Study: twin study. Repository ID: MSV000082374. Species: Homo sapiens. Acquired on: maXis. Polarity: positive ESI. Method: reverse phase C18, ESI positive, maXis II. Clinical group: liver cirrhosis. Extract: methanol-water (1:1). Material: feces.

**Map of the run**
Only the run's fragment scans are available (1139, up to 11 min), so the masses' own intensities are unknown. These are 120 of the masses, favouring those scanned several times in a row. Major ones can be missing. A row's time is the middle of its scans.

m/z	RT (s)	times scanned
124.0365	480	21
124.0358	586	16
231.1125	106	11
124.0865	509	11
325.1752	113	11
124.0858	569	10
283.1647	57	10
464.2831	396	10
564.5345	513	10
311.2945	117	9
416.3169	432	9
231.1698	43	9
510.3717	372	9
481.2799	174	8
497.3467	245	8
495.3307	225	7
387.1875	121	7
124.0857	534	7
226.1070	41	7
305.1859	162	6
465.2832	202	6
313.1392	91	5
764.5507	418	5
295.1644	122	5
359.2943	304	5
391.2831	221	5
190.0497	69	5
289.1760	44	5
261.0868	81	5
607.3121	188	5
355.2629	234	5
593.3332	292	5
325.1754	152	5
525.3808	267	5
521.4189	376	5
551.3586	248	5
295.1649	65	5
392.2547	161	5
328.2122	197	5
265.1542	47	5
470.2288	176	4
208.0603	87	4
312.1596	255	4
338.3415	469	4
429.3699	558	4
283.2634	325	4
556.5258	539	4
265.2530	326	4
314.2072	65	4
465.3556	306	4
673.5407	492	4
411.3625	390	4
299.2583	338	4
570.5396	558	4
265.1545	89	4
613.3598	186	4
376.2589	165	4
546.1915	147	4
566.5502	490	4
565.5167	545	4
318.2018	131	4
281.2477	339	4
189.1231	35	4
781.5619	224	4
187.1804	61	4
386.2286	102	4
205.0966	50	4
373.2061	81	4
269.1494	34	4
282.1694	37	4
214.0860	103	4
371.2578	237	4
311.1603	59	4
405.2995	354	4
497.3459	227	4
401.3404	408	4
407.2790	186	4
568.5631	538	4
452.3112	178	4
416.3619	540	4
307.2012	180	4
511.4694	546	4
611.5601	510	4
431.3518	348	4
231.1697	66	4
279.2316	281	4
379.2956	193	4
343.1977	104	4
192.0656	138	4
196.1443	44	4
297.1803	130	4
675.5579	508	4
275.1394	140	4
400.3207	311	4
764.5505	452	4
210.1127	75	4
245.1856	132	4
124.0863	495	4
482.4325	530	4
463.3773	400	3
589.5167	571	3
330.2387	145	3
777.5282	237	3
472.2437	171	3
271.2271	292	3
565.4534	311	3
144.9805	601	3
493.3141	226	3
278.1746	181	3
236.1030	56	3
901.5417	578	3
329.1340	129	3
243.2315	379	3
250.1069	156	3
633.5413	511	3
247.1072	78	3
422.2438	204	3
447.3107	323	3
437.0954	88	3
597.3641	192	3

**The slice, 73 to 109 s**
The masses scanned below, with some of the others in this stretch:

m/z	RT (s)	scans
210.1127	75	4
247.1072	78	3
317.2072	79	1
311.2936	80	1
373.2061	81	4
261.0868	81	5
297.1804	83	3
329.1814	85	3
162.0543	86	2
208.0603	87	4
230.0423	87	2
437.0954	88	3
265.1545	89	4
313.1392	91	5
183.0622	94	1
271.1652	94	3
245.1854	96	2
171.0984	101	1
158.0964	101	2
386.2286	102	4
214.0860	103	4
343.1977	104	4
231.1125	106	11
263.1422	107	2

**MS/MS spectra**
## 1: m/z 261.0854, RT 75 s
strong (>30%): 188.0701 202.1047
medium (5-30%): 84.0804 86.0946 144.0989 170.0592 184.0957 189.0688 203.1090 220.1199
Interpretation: Ion formula probably C13H13N2O4+. This scan alone may not settle the call.
Chance of each structure for C13H12N2O4 [M+H]+: O=C(O)C1Cc2c([nH]c3ccccc23)C(C(=O)O)N1, p=41%; none of these, p=59%
Peak assignments: m/z 188.0701 C11H10NO2+ (loss of C2H3NO2); m/z 170.0592 C11H8NO+ (loss of C2H5NO3)

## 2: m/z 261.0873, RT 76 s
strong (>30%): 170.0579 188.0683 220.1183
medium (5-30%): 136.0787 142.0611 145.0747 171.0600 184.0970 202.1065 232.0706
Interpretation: Ion formula probably C13H13N2O4+. This scan alone may not settle the call. Much of the strong signal is not assigned to this ion.

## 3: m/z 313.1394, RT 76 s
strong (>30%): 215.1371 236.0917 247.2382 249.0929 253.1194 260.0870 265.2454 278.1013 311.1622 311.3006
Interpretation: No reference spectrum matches. No formula scored well. Losses from the precursor: H2O + NH3 to 278.1013, C2H4O2 to 253.1194.

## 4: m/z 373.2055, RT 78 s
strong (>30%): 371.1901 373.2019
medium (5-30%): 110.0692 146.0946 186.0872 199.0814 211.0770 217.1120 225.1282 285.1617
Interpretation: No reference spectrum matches. No formula scored well.

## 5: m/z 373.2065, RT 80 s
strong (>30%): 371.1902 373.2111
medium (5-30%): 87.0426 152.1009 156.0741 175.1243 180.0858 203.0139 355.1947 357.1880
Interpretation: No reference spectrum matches. No formula scored well.

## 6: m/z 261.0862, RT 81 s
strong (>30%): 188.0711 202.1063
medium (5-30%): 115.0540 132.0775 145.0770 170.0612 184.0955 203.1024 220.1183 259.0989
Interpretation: Ion formula probably C13H13N2O4+.
Chance of each structure for C13H12N2O4 [M+H]+: O=C(O)C1Cc2c([nH]c3ccccc23)C(C(=O)O)N1, p=42%; none of these, p=58%
Peak assignments: m/z 188.0711 C11H10NO2+ (loss of C2H3NO2); m/z 115.0540 C9H7+ (loss of C4H6N2O4)

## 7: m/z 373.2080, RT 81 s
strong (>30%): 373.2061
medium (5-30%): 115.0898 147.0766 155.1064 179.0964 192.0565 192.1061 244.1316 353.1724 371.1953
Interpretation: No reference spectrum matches. No formula scored well. Small ions: 155.1064 C9H15O2+, 147.0766 C5H11N2O3+.

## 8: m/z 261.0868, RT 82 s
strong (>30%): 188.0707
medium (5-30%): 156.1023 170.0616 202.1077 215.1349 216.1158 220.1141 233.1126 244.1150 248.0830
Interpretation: [M+H]+ of C13H12N2O4; best candidate, uncertain: O=C(O)C1Cc2c([nH]c3ccccc23)C(C(=O)O)N1. This scan alone may not settle the call.
Chance of each structure for C13H12N2O4 [M+H]+: O=C(O)C1Cc2c([nH]c3ccccc23)C(C(=O)O)N1, p=61%; none of these, p=39%
Peak assignments: m/z 188.0707 C11H10NO2+ (loss of C2H3NO2)

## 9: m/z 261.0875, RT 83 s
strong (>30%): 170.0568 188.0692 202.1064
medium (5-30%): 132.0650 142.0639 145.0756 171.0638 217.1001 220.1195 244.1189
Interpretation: Ion formula probably C13H13N2O4+. This scan alone may not settle the call.
Chance of each structure for C13H12N2O4 [M+H]+: O=C(O)C1Cc2c([nH]c3ccccc23)C(C(=O)O)N1, p=12%; none of these, p=88%
Peak assignments: m/z 188.0692 C11H10NO2+ (loss of C2H3NO2); m/z 170.0568 C8H10O4+•; m/z 145.0756 C9H9N2+ (loss of C4H4O4); m/z 142.0639 C10H8N+ (loss of C3H5NO4)

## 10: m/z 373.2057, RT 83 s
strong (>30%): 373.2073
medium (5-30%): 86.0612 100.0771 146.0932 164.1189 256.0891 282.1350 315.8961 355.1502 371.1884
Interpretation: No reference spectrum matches. No formula scored well.

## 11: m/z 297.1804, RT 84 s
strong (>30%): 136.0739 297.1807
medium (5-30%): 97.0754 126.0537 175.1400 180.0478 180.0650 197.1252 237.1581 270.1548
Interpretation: Ion formula probably C15H25N2O4+. This spectrum alone may not be enough to confirm it.

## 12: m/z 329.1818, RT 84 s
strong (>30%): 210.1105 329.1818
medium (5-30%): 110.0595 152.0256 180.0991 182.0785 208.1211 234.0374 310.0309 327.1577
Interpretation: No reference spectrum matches. No formula scored well. Small ions: 110.0595 C6H8NO+.

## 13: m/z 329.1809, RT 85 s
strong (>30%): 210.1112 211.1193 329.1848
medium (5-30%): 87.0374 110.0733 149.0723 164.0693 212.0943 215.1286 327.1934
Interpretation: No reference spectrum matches. No formula scored well.

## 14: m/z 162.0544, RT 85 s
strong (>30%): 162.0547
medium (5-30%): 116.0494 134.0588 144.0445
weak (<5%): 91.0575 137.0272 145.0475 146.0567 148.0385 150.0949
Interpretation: [M+H]+ of C9H7NO2, probably 2,4-Quinolinediol, Oc1cc(O)c2ccccc2n1. This scan alone may not settle the call.
Chance of each structure for C9H7NO2 [M+H]+: 2,4-Quinolinediol, Oc1cc(O)c2ccccc2n1, p=73%; none of these, p=27%
Peak assignments: m/z 162.0547 C9H8NO2+ (precursor); m/z 148.0385 C8H6NO2+ (loss of CH2); m/z 144.0445 C9H6NO+ (loss of H2O); m/z 134.0588 C8H8NO+ (loss of CO); m/z 116.0494 C8H6N+ (loss of CH2O2)

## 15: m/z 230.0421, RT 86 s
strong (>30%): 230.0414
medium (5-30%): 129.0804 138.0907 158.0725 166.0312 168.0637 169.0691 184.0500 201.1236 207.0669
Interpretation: Ion formula C10H9NNaO4+; adduct and structure open. Another ion of the same compound would help confirm this. Much of the strong signal is not assigned to this ion.

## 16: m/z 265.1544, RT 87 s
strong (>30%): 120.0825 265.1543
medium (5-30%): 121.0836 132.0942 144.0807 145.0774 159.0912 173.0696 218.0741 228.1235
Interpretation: Ion formula C14H21N2O3+; adduct and structure open. This scan alone may not settle the call. Much of the strong signal is not assigned to this ion.

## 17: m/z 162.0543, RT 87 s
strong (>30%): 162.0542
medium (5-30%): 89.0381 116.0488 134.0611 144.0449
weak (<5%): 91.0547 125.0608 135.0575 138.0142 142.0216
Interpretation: C9H8NO2+; most likely C9H7NO2 as [M+H]+. No structure assigned. Class: Quinolines and derivatives. This scan alone may not settle the call.
Chance of each structure for C9H7NO2 [M+H]+: 2,8-Quinolinediol, O=c1ccc2cccc(O)c2[nH]1, p=12%; quinoline-2,6-diol, Oc1ccc2nc(O)ccc2c1, p=4%; Quinoline-4,8-diol, Oc1ccnc2c(O)cccc12, p=4%; none of these, p=80%
Peak assignments: m/z 162.0542 C9H8NO2+ (precursor); m/z 144.0449 C9H6NO+ (loss of H2O); m/z 116.0488 C8H6N+ (loss of CH2O2); m/z 91.0547 C7H7+ (loss of C2HNO2); m/z 89.0381 C7H5+ (loss of C2H3NO2)

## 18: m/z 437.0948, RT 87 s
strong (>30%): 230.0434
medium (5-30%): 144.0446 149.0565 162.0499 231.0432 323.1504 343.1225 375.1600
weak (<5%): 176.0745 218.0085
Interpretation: Ion formula probably C20H18N2NaO8+. This scan alone may not settle the call.
Peak assignments: m/z 230.0434 C12H8NO4+; m/z 149.0565 C7H10NaO2+; m/z 144.0446 C9H6NO+

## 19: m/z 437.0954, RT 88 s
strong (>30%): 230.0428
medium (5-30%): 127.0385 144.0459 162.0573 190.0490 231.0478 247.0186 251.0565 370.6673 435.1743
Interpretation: Ion formula probably C20H18N2NaO8+. This scan alone may not settle the call.
Peak assignments: m/z 247.0186 C7H7N2O8+ (loss of C13H11Na); m/z 230.0428 C10H9NNaO4+; m/z 190.0490 C10H8NO3+; m/z 127.0385 C6H7O3+

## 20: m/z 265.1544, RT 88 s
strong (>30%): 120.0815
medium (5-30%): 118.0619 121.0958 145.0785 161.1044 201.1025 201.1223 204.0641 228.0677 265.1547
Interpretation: C14H21N2O3+; most likely C14H20N2O3 as [M+H]+. No structure assigned. This scan alone may not settle the call.
Peak assignments: m/z 265.1547 C14H21N2O3+ (precursor); m/z 201.1223 C9H17N2O3+ (loss of C5H4); m/z 201.1025 C12H13N2O+; m/z 120.0815 C8H10N+ (loss of C6H11NO3)

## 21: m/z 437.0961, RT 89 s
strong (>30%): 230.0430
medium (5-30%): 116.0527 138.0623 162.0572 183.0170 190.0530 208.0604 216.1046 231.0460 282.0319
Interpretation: Ion formula probably C20H18N2NaO8+. This scan alone may not settle the call.

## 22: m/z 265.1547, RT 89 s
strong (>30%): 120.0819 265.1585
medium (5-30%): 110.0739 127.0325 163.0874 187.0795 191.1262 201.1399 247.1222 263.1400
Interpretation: Ion formula C14H21N2O3+; adduct and structure open. This scan alone may not settle the call.

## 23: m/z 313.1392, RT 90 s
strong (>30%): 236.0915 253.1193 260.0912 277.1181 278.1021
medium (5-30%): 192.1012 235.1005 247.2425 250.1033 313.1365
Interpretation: Ion formula probably C14H21N2O6+. This scan alone may not settle the call.
Peak assignments: m/z 278.1021 C14H16NO5+ (loss of H2O + NH3); m/z 277.1181 C14H17N2O4+ (loss of 2 H2O); m/z 260.0912 C14H14NO4+ (loss of 2 H2O + NH3); m/z 236.0915 C12H14NO4+ (loss of C2H7NO2); m/z 192.1012 C11H14NO2+ (loss of C3H7NO4)

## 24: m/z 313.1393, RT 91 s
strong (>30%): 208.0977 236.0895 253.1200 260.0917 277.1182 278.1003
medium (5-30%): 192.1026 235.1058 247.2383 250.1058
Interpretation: Ion formula probably C14H21N2O6+. This scan alone may not settle the call.

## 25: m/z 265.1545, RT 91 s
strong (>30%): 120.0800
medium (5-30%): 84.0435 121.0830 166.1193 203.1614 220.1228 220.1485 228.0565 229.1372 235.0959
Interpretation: Ion formula probably C14H21N2O3+. Class: Carboxylic acids and derivatives.
Peak assignments: m/z 120.0800 C8H10N+ (loss of C6H11NO3); m/z 84.0435 C4H6NO+ (loss of C10H15NO2)

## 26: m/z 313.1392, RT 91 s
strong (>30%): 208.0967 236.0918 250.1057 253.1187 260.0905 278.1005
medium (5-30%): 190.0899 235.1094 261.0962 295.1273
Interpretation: Ion formula probably C14H21N2O6+.

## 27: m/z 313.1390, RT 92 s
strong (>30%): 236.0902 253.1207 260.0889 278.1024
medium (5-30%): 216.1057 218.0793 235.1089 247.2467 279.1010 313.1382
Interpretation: Ion formula probably C14H21N2O6+. This scan alone may not settle the call.

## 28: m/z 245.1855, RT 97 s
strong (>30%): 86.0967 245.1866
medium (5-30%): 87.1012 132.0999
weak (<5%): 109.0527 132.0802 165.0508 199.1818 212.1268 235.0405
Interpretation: Ion formula C12H25N2O3+; adduct and structure open. Class: Carboxylic acids and derivatives. This scan alone may not settle the call.
Chance of each structure for C12H24N2O3 [M+H]+: Leucylleucine, CC(C)CC(N)C(=O)NC(CC(C)C)C(=O)O, p=9%; H-Leu-Ile-OH, CCC(C)C(NC(=O)C(N)CC(C)C)C(=O)O, p=7%; none of these, p=84%
Peak assignments: m/z 245.1866 C12H25N2O3+ (precursor); m/z 86.0967 C5H12N+ (loss of C7H13NO3)

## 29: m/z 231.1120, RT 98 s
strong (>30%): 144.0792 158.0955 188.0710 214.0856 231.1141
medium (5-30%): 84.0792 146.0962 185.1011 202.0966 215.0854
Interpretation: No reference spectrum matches. No formula scored well. Losses from the precursor: NH3 to 214.0856. Small ions: 158.0955 C11H12N+, 146.0962 C10H12N+.

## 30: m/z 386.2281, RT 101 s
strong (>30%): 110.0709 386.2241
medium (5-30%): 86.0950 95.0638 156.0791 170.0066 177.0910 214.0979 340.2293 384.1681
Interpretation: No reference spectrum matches. No formula scored well. Small ions: 110.0709 C5H8N3+.

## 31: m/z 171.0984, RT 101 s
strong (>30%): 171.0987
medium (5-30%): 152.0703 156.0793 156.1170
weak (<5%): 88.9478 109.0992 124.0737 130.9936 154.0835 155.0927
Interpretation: Ion formula probably C7H16NaO3+. This scan alone may not settle the call.

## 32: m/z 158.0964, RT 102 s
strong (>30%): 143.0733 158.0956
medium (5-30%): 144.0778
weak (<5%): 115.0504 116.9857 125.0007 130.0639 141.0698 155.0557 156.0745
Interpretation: Ion formula C11H12N+; adduct and structure open. Possibly formed in the source.
Peak assignments: m/z 158.0956 C11H12N+ (precursor); m/z 143.0733 C10H9N+•; m/z 141.0698 C11H9+ (loss of NH3); m/z 130.0639 C9H8N+ (loss of C2H4)

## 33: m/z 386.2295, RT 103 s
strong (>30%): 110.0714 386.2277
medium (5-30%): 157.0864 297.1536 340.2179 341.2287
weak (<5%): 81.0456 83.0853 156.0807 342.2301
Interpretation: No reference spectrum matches. No formula scored well. Small ions: 156.0807 C11H10N+, 83.0853 C6H11+.

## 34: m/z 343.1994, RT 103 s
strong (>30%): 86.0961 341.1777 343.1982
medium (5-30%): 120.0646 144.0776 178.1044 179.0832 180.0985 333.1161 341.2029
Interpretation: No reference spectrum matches. No formula scored well. Small ions: 120.0646 C4H10NO3+, 86.0961 C5H12N+.

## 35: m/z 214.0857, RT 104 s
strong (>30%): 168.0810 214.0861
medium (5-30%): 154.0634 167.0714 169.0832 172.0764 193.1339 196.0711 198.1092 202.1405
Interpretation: Ion formula C13H12NO2+; adduct and structure open.

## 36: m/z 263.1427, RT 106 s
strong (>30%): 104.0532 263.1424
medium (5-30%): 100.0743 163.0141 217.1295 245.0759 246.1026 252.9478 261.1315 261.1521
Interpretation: Ion formula C11H23N2O3S+; adduct and structure open. This scan alone may not settle the call.

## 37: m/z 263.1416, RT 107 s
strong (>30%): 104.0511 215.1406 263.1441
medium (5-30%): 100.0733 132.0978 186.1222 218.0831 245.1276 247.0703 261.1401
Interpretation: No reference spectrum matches. No formula scored well. Losses from the precursor: C2H7N to 218.0831.

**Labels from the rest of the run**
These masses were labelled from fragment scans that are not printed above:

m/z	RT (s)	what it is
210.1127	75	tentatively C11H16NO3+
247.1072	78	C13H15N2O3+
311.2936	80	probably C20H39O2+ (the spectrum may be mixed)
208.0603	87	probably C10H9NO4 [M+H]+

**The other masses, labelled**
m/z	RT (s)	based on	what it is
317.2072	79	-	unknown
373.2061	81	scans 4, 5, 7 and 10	unknown
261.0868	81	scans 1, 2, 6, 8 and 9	tentatively O=C(O)C1Cc2c([nH]c3ccccc23)C(C(=O)O)N1, C13H12N2O4 [M+H]+
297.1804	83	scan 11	tentatively C15H25N2O4+
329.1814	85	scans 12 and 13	unknown
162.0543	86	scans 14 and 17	likely 2,4-Quinolinediol, C9H7NO2 [M+H]+
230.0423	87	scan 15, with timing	probably [M+Na]+ of the molecule that gives 208.0603 (C10H9NO4)
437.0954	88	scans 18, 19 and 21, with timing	probably [2M+Na]+ of the molecule that gives 208.0603 (C10H9NO4)
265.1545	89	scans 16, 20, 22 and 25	probably C14H20N2O3 [M+H]+
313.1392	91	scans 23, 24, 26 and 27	tentatively C14H21N2O6+
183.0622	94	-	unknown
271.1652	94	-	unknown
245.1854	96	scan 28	probably C12H25N2O3+
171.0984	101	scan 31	tentatively C7H16NaO3+
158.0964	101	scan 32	C11H12N+
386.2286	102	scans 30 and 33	unknown
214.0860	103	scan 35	probably C13H12NO2+
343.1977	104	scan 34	unknown
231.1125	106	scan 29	unknown
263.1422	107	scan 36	probably C11H23N2O3S+

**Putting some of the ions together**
- At 87 s, 3 masses probably come from one molecule, C10H9NO4: 208.0603 [M+H]+, 230.0423 [M+Na]+ and 437.0954 [2M+Na]+.